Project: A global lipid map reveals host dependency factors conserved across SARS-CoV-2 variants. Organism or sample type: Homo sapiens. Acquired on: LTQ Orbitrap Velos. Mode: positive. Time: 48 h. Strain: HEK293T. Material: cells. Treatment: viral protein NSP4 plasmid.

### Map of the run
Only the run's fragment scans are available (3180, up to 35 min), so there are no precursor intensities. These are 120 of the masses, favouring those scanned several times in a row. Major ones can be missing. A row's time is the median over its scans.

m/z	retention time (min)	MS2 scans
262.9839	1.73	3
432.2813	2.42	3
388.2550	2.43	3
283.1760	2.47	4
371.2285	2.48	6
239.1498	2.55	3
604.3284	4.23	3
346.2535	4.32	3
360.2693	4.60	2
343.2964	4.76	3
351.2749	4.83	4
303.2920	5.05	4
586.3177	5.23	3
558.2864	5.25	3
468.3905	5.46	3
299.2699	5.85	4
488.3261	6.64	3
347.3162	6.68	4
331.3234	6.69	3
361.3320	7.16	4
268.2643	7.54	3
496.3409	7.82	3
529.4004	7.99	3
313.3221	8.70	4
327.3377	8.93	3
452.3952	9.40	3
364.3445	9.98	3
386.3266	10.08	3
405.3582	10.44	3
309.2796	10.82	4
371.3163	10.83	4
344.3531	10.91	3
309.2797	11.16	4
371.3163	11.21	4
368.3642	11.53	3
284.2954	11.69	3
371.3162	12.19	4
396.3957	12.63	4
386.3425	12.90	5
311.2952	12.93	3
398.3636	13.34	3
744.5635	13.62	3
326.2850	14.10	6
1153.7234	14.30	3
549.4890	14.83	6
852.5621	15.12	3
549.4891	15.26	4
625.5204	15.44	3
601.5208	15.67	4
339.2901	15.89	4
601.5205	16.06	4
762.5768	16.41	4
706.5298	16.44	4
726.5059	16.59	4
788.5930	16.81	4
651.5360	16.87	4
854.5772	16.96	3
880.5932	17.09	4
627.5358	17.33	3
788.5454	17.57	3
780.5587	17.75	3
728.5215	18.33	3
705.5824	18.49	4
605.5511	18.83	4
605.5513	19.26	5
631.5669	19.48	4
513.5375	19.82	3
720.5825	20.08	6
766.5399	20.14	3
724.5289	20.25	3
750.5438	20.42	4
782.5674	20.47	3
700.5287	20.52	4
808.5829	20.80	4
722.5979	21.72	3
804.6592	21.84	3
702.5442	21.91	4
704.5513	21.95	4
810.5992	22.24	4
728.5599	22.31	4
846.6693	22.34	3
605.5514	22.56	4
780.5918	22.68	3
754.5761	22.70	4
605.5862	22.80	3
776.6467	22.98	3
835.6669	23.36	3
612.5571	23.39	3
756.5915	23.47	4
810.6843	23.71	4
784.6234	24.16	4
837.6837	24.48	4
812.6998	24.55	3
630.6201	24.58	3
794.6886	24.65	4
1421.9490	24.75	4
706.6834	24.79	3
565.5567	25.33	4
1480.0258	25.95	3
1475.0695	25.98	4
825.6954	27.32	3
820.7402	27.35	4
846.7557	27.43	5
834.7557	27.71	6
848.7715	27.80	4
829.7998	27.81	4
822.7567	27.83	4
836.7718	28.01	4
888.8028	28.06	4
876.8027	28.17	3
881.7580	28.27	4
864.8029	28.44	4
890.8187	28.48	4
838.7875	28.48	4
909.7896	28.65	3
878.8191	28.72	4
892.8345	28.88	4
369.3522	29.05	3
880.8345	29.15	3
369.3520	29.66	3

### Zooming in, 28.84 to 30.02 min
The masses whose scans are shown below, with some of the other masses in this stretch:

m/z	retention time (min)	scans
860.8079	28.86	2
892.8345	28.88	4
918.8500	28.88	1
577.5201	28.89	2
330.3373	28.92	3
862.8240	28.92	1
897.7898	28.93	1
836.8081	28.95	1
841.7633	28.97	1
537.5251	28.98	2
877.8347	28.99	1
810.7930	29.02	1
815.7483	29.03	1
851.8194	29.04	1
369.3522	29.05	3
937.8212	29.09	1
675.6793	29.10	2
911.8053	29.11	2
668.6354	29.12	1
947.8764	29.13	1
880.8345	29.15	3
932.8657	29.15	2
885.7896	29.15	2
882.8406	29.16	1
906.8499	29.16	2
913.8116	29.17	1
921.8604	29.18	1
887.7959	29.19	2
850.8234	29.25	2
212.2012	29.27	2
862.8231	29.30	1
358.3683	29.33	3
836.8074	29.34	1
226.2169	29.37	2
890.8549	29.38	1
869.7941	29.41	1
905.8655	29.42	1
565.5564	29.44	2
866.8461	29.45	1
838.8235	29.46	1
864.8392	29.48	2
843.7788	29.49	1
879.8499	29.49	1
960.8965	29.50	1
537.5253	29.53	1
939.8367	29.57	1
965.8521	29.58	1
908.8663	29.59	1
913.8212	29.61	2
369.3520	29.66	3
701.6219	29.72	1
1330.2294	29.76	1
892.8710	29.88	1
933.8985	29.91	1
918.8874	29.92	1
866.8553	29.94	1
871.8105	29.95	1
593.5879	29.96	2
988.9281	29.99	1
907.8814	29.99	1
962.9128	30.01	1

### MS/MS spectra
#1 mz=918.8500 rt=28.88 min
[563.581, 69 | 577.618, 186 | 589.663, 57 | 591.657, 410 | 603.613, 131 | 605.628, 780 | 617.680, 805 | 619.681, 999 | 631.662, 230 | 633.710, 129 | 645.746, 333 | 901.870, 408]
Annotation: Ion formula probably C58H112NO6+.

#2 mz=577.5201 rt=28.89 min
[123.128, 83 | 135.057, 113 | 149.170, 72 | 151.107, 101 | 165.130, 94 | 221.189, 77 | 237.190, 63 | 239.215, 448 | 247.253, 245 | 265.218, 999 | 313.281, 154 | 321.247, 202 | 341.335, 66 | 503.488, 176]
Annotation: Ion formula probably C37H69O4+.

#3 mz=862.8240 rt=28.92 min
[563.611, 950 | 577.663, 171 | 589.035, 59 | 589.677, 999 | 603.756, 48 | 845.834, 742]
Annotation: The ion is C55H108NO5+. A better scan would help confirm this.

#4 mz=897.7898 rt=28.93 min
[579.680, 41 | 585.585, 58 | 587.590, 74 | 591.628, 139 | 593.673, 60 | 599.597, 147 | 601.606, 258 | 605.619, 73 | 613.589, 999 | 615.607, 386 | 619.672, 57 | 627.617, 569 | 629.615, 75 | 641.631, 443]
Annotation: Ion formula probably C56H106NaO6+. This ion alone may not settle the call.

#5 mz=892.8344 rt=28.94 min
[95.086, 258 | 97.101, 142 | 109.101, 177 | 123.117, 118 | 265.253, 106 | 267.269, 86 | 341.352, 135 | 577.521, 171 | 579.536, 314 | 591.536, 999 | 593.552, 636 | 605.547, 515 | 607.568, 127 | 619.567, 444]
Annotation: triacylglycerol; TG 53:1; C56H106O6; [M+NH4]+. Only the total of carbons and double bonds is known.
Peak formulas, by exact mass:
619.567: C40H75O4+
607.568: C39H75O4+
593.552: C38H73O4+
591.536: C38H71O4+
579.536: C37H71O4+
577.521: C37H69O4+
267.269: C18H35O+
265.253: C18H33O+
123.117: C9H15+
109.101: C8H13+
97.101: C7H13+
95.086: C7H11+

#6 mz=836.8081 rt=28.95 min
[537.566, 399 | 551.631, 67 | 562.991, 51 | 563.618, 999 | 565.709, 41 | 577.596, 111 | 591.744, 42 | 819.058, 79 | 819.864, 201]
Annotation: Ion formula probably C53H106NO5+.

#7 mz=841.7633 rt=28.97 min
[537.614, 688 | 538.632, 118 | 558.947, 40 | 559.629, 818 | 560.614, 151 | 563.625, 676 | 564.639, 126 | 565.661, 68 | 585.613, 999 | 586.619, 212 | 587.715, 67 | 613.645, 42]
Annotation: The ion is C53H102NaO5+. This ion alone may not settle the call.

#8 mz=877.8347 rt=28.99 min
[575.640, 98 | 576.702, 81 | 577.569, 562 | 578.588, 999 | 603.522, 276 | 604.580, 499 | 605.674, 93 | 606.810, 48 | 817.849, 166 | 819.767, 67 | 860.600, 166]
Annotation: Ion formula probably C55H109N2O5+. A better scan would help confirm this.
Peak formulas, by exact mass:
605.674: C41H85N2+
578.588: C38H76NO2+
577.569: C37H73N2O2+

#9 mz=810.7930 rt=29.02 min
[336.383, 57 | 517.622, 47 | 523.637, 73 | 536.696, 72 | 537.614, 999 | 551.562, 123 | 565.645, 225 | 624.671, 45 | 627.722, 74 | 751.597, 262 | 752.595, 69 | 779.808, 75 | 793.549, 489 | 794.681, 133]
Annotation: Ion formula probably C51H104NO5+. A better scan would help confirm this.

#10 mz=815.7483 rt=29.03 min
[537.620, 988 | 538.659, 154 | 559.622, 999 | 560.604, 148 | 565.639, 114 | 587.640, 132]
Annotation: Ion formula probably C51H100NaO5+. This ion alone may not settle the call.

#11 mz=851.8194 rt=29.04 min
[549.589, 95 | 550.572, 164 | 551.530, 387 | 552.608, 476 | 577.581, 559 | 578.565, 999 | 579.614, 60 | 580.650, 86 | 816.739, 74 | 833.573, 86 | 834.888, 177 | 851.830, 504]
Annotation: Ion formula probably C53H107N2O5+. A better scan would help confirm this.
Peak formulas, by exact mass:
552.608: C37H78NO+

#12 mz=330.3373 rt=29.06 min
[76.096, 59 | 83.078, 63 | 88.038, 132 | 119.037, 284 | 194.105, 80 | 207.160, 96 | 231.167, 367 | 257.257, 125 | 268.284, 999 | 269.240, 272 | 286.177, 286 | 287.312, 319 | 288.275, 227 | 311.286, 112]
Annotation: Ion formula probably C20H44NO2+. Some main peaks are unassigned, so the spectrum may be mixed.

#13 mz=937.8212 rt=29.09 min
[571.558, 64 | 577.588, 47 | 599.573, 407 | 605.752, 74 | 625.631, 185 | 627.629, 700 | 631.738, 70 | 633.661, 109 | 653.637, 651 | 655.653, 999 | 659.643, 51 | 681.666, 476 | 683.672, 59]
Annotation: The ion is C59H110NaO6+. A better scan would help confirm this.

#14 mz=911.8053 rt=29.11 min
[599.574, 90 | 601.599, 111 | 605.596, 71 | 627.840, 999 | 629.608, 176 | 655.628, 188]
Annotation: The ion is C57H108NaO6+. A better scan would help confirm this. Some main peaks are unassigned, so the spectrum may be mixed.

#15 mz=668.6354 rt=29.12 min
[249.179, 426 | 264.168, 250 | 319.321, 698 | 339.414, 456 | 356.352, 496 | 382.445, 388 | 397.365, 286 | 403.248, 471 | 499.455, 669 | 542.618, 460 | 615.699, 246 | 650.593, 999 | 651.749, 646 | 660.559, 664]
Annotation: Ion formula probably C45H82NO2+. A better scan would help confirm this.

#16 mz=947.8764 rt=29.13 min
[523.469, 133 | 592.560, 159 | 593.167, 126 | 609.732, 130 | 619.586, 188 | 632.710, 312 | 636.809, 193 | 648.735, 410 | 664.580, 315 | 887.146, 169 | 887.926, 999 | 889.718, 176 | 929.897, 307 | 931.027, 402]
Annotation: Ion formula probably C59H115N2O6+. This ion alone may not settle the call.

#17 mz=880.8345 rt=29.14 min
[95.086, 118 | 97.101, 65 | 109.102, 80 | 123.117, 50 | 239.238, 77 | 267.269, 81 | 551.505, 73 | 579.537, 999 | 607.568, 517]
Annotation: Level 3: TG 52:0 | C55H106O6 | [M+NH4]+. Sum composition; the individual chains are not resolved.
Peak formulas, by exact mass:
607.568: C39H75O4+
579.537: C37H71O4+
551.505: C35H67O4+
267.269: C18H35O+
239.238: C16H31O+
123.117: C9H15+
109.102: C8H13+
97.101: C7H13+
95.086: C7H11+

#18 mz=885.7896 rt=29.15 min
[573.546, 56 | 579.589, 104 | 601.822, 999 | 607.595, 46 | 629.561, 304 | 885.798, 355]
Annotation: Appears at about the same time as scan 17, and together they fit one molecule, C55H106O6, as [M+NH4]+ there and [M+Na]+ here. So this ion is probably C55H106NaO6+.

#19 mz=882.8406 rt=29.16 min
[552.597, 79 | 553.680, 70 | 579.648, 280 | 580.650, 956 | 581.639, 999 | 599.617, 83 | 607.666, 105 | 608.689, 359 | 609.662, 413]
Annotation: Ion formula probably C55H110NO6+. What was isolated is the M+2 isotope of that ion.

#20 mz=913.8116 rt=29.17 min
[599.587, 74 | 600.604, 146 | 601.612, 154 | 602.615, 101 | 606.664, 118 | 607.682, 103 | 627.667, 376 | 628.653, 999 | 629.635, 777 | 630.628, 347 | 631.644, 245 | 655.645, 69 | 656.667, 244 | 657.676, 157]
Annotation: Ion formula probably C57H108NaO6+. What was isolated is the M+2 isotope of that ion.

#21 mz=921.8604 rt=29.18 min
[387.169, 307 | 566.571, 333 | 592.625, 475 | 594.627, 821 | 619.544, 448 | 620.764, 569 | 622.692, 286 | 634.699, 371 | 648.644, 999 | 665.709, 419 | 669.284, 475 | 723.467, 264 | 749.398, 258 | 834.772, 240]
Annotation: Ion formula probably C57H113N2O6+. This ion alone may not settle the call.

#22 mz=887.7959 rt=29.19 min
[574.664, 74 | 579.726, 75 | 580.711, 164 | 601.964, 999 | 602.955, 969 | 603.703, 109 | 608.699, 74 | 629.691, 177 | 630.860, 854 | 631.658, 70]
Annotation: The ion is C55H106NaO6+. What was isolated is the M+2 isotope of that ion.

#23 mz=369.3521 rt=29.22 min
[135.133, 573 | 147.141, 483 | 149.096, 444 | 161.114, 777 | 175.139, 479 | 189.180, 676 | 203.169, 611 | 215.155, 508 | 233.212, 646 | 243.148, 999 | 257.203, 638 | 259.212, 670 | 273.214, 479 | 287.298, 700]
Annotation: The ion is C27H45+. A better scan would help confirm this. Some main peaks are unassigned, so the spectrum may be mixed.

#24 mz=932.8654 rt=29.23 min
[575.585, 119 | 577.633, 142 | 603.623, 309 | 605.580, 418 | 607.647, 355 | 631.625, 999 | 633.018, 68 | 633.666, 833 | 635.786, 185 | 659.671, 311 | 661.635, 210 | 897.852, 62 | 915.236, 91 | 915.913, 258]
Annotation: Ion formula probably C59H114NO6+.

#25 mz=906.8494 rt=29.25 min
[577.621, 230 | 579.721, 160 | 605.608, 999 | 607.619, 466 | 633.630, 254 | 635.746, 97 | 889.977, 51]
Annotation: Ion formula probably C57H112NO6+.

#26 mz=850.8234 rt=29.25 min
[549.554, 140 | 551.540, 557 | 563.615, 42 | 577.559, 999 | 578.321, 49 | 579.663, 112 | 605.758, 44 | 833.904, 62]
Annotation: The ion is C54H108NO5+. A better scan would help confirm this.

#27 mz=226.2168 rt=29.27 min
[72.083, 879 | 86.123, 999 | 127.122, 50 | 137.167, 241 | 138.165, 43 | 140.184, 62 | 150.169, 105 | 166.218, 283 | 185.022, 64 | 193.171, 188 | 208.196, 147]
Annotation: Ion formula probably C14H28NO+. A better scan would help confirm this. Some main peaks are unassigned, so the spectrum may be mixed.

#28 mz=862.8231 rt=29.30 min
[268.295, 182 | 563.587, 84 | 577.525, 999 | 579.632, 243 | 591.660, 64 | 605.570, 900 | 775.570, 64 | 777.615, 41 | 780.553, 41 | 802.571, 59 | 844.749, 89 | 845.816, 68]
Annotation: Ion formula probably C55H108NO5+.

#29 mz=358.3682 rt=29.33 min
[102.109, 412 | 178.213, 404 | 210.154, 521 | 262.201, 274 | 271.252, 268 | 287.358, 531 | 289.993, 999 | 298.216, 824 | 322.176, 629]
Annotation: Ion formula probably C22H48NO2+.

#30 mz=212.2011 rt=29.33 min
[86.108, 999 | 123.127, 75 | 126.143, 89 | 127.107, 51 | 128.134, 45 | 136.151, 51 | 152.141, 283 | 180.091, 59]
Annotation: Ion formula probably C13H26NO+.

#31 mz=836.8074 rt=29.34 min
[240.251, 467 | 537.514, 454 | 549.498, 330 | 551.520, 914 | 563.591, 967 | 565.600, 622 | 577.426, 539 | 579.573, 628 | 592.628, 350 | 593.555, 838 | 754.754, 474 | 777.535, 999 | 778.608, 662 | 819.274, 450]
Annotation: Ion formula probably C53H106NO5+.

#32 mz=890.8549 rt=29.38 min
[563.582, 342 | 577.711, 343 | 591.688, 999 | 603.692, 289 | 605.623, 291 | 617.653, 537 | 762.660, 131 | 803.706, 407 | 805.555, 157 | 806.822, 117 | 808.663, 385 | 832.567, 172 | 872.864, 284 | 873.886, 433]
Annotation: Ion formula probably C57H112NO5+.

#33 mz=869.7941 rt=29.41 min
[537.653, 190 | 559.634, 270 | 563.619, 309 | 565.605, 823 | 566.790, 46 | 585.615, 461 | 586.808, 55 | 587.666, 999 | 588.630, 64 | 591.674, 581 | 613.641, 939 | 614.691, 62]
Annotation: Ion formula probably C55H106NaO5+. This ion alone may not settle the call.

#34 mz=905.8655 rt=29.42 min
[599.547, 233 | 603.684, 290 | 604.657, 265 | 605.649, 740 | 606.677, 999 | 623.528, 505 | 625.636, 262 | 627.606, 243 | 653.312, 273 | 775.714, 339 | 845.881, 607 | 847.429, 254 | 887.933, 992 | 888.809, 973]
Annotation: Ion formula probably C57H113N2O5+. This ion alone may not settle the call.

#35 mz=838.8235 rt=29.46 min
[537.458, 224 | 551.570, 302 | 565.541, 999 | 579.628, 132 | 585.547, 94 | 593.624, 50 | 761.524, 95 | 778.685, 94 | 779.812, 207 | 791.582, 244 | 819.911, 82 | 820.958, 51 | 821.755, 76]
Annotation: Ion formula probably C53H108NO5+.

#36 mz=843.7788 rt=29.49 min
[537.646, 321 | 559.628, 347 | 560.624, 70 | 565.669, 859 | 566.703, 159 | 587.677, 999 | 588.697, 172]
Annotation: Ion formula probably C53H104NaO5+. This ion alone may not settle the call.

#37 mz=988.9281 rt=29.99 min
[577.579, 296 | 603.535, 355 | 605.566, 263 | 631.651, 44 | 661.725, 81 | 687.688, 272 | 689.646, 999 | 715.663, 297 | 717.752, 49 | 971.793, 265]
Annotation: The ion is C63H122NO6+. Class: Glycerolipids.
Peak formulas, by exact mass:
717.752: C49H97O2+
715.663: C47H87O4+
689.646: C45H85O4+
661.725: C46H93O+
603.535: C39H71O4+

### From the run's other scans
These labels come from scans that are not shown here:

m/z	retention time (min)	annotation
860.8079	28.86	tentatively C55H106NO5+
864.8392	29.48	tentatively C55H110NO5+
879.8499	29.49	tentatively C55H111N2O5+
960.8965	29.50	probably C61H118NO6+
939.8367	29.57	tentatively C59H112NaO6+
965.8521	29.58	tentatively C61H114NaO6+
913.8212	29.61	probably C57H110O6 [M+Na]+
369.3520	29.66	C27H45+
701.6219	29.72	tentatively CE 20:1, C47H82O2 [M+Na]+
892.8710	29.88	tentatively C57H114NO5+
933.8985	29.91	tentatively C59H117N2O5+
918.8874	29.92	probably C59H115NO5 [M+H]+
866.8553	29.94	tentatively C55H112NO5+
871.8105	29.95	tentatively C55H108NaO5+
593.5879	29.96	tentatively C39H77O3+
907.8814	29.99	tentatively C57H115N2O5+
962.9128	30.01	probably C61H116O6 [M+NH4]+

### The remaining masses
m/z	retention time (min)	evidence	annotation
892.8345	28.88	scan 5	TG 53:1, C56H106O6 [M+NH4]+
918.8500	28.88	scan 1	tentatively C58H112NO6+
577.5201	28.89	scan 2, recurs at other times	tentatively C37H69O4+ (perhaps background, or a peak's tail)
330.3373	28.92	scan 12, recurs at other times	tentatively C20H44NO2+ (the spectrum may be mixed) (perhaps background, or a peak's tail)
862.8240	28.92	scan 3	probably C55H108NO5+
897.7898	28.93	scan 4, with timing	probably [M+Na]+ of the molecule that gives 892.8345 (TG 53:1)
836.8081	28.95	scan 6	tentatively C53H106NO5+
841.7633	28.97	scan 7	probably C53H102NaO5+
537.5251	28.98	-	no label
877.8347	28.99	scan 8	tentatively C55H109N2O5+
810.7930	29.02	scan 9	tentatively C51H104NO5+
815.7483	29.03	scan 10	tentatively C51H100NaO5+
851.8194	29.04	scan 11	tentatively C53H107N2O5+
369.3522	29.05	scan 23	probably C27H45+ (the spectrum may be mixed)
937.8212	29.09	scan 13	probably C59H110NaO6+
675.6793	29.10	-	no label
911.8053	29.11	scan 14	probably C57H108NaO6+ (the spectrum may be mixed)
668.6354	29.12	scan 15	tentatively C45H82NO2+
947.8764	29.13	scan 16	tentatively C59H115N2O6+
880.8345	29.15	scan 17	TG 52:0, C55H106O6 [M+NH4]+
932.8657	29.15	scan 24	tentatively C59H114NO6+
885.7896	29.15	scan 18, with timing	probably [M+Na]+ of the molecule that gives 880.8345 (TG 52:0)
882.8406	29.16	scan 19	perhaps an isotope peak of C55H110NO6+
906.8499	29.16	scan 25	tentatively C57H112NO6+
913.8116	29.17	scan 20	perhaps an isotope peak of C57H108NaO6+
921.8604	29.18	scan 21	tentatively C57H113N2O6+
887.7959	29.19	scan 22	perhaps an isotope peak of C55H106NaO6+
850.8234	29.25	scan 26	probably C54H108NO5+
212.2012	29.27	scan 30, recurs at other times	tentatively C13H26NO+ (perhaps background, or a peak's tail)
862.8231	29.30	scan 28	tentatively C55H108NO5+
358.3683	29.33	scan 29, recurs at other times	tentatively C22H48NO2+ (perhaps background, or a peak's tail)
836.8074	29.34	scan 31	tentatively C53H106NO5+
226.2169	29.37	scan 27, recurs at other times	tentatively C14H28NO+ (the spectrum may be mixed) (perhaps background, or a peak's tail)
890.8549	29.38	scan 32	tentatively C57H112NO5+
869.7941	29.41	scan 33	tentatively C55H106NaO5+
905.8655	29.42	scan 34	tentatively C57H113N2O5+
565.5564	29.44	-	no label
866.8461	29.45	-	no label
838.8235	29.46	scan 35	tentatively C53H108NO5+
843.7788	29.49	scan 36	tentatively C53H104NaO5+
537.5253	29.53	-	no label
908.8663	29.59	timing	probably [M+NH4]+ of the molecule that gives 913.8212 (C57H110O6)
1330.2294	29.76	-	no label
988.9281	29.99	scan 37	C63H122NO6+

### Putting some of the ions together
- At 28.88 min, 2 masses probably come from one molecule, TG 53:1 (C56H106O6): 892.8345 [M+NH4]+ and 897.7898 [M+Na]+.
- At 29.15 min, 2 masses probably come from one molecule, TG 52:0 (C55H106O6): 880.8345 [M+NH4]+ and 885.7896 [M+Na]+.
- At 29.61 min, 2 masses probably come from one molecule, C57H110O6: 913.8212 [M+Na]+ and 908.8663 [M+NH4]+.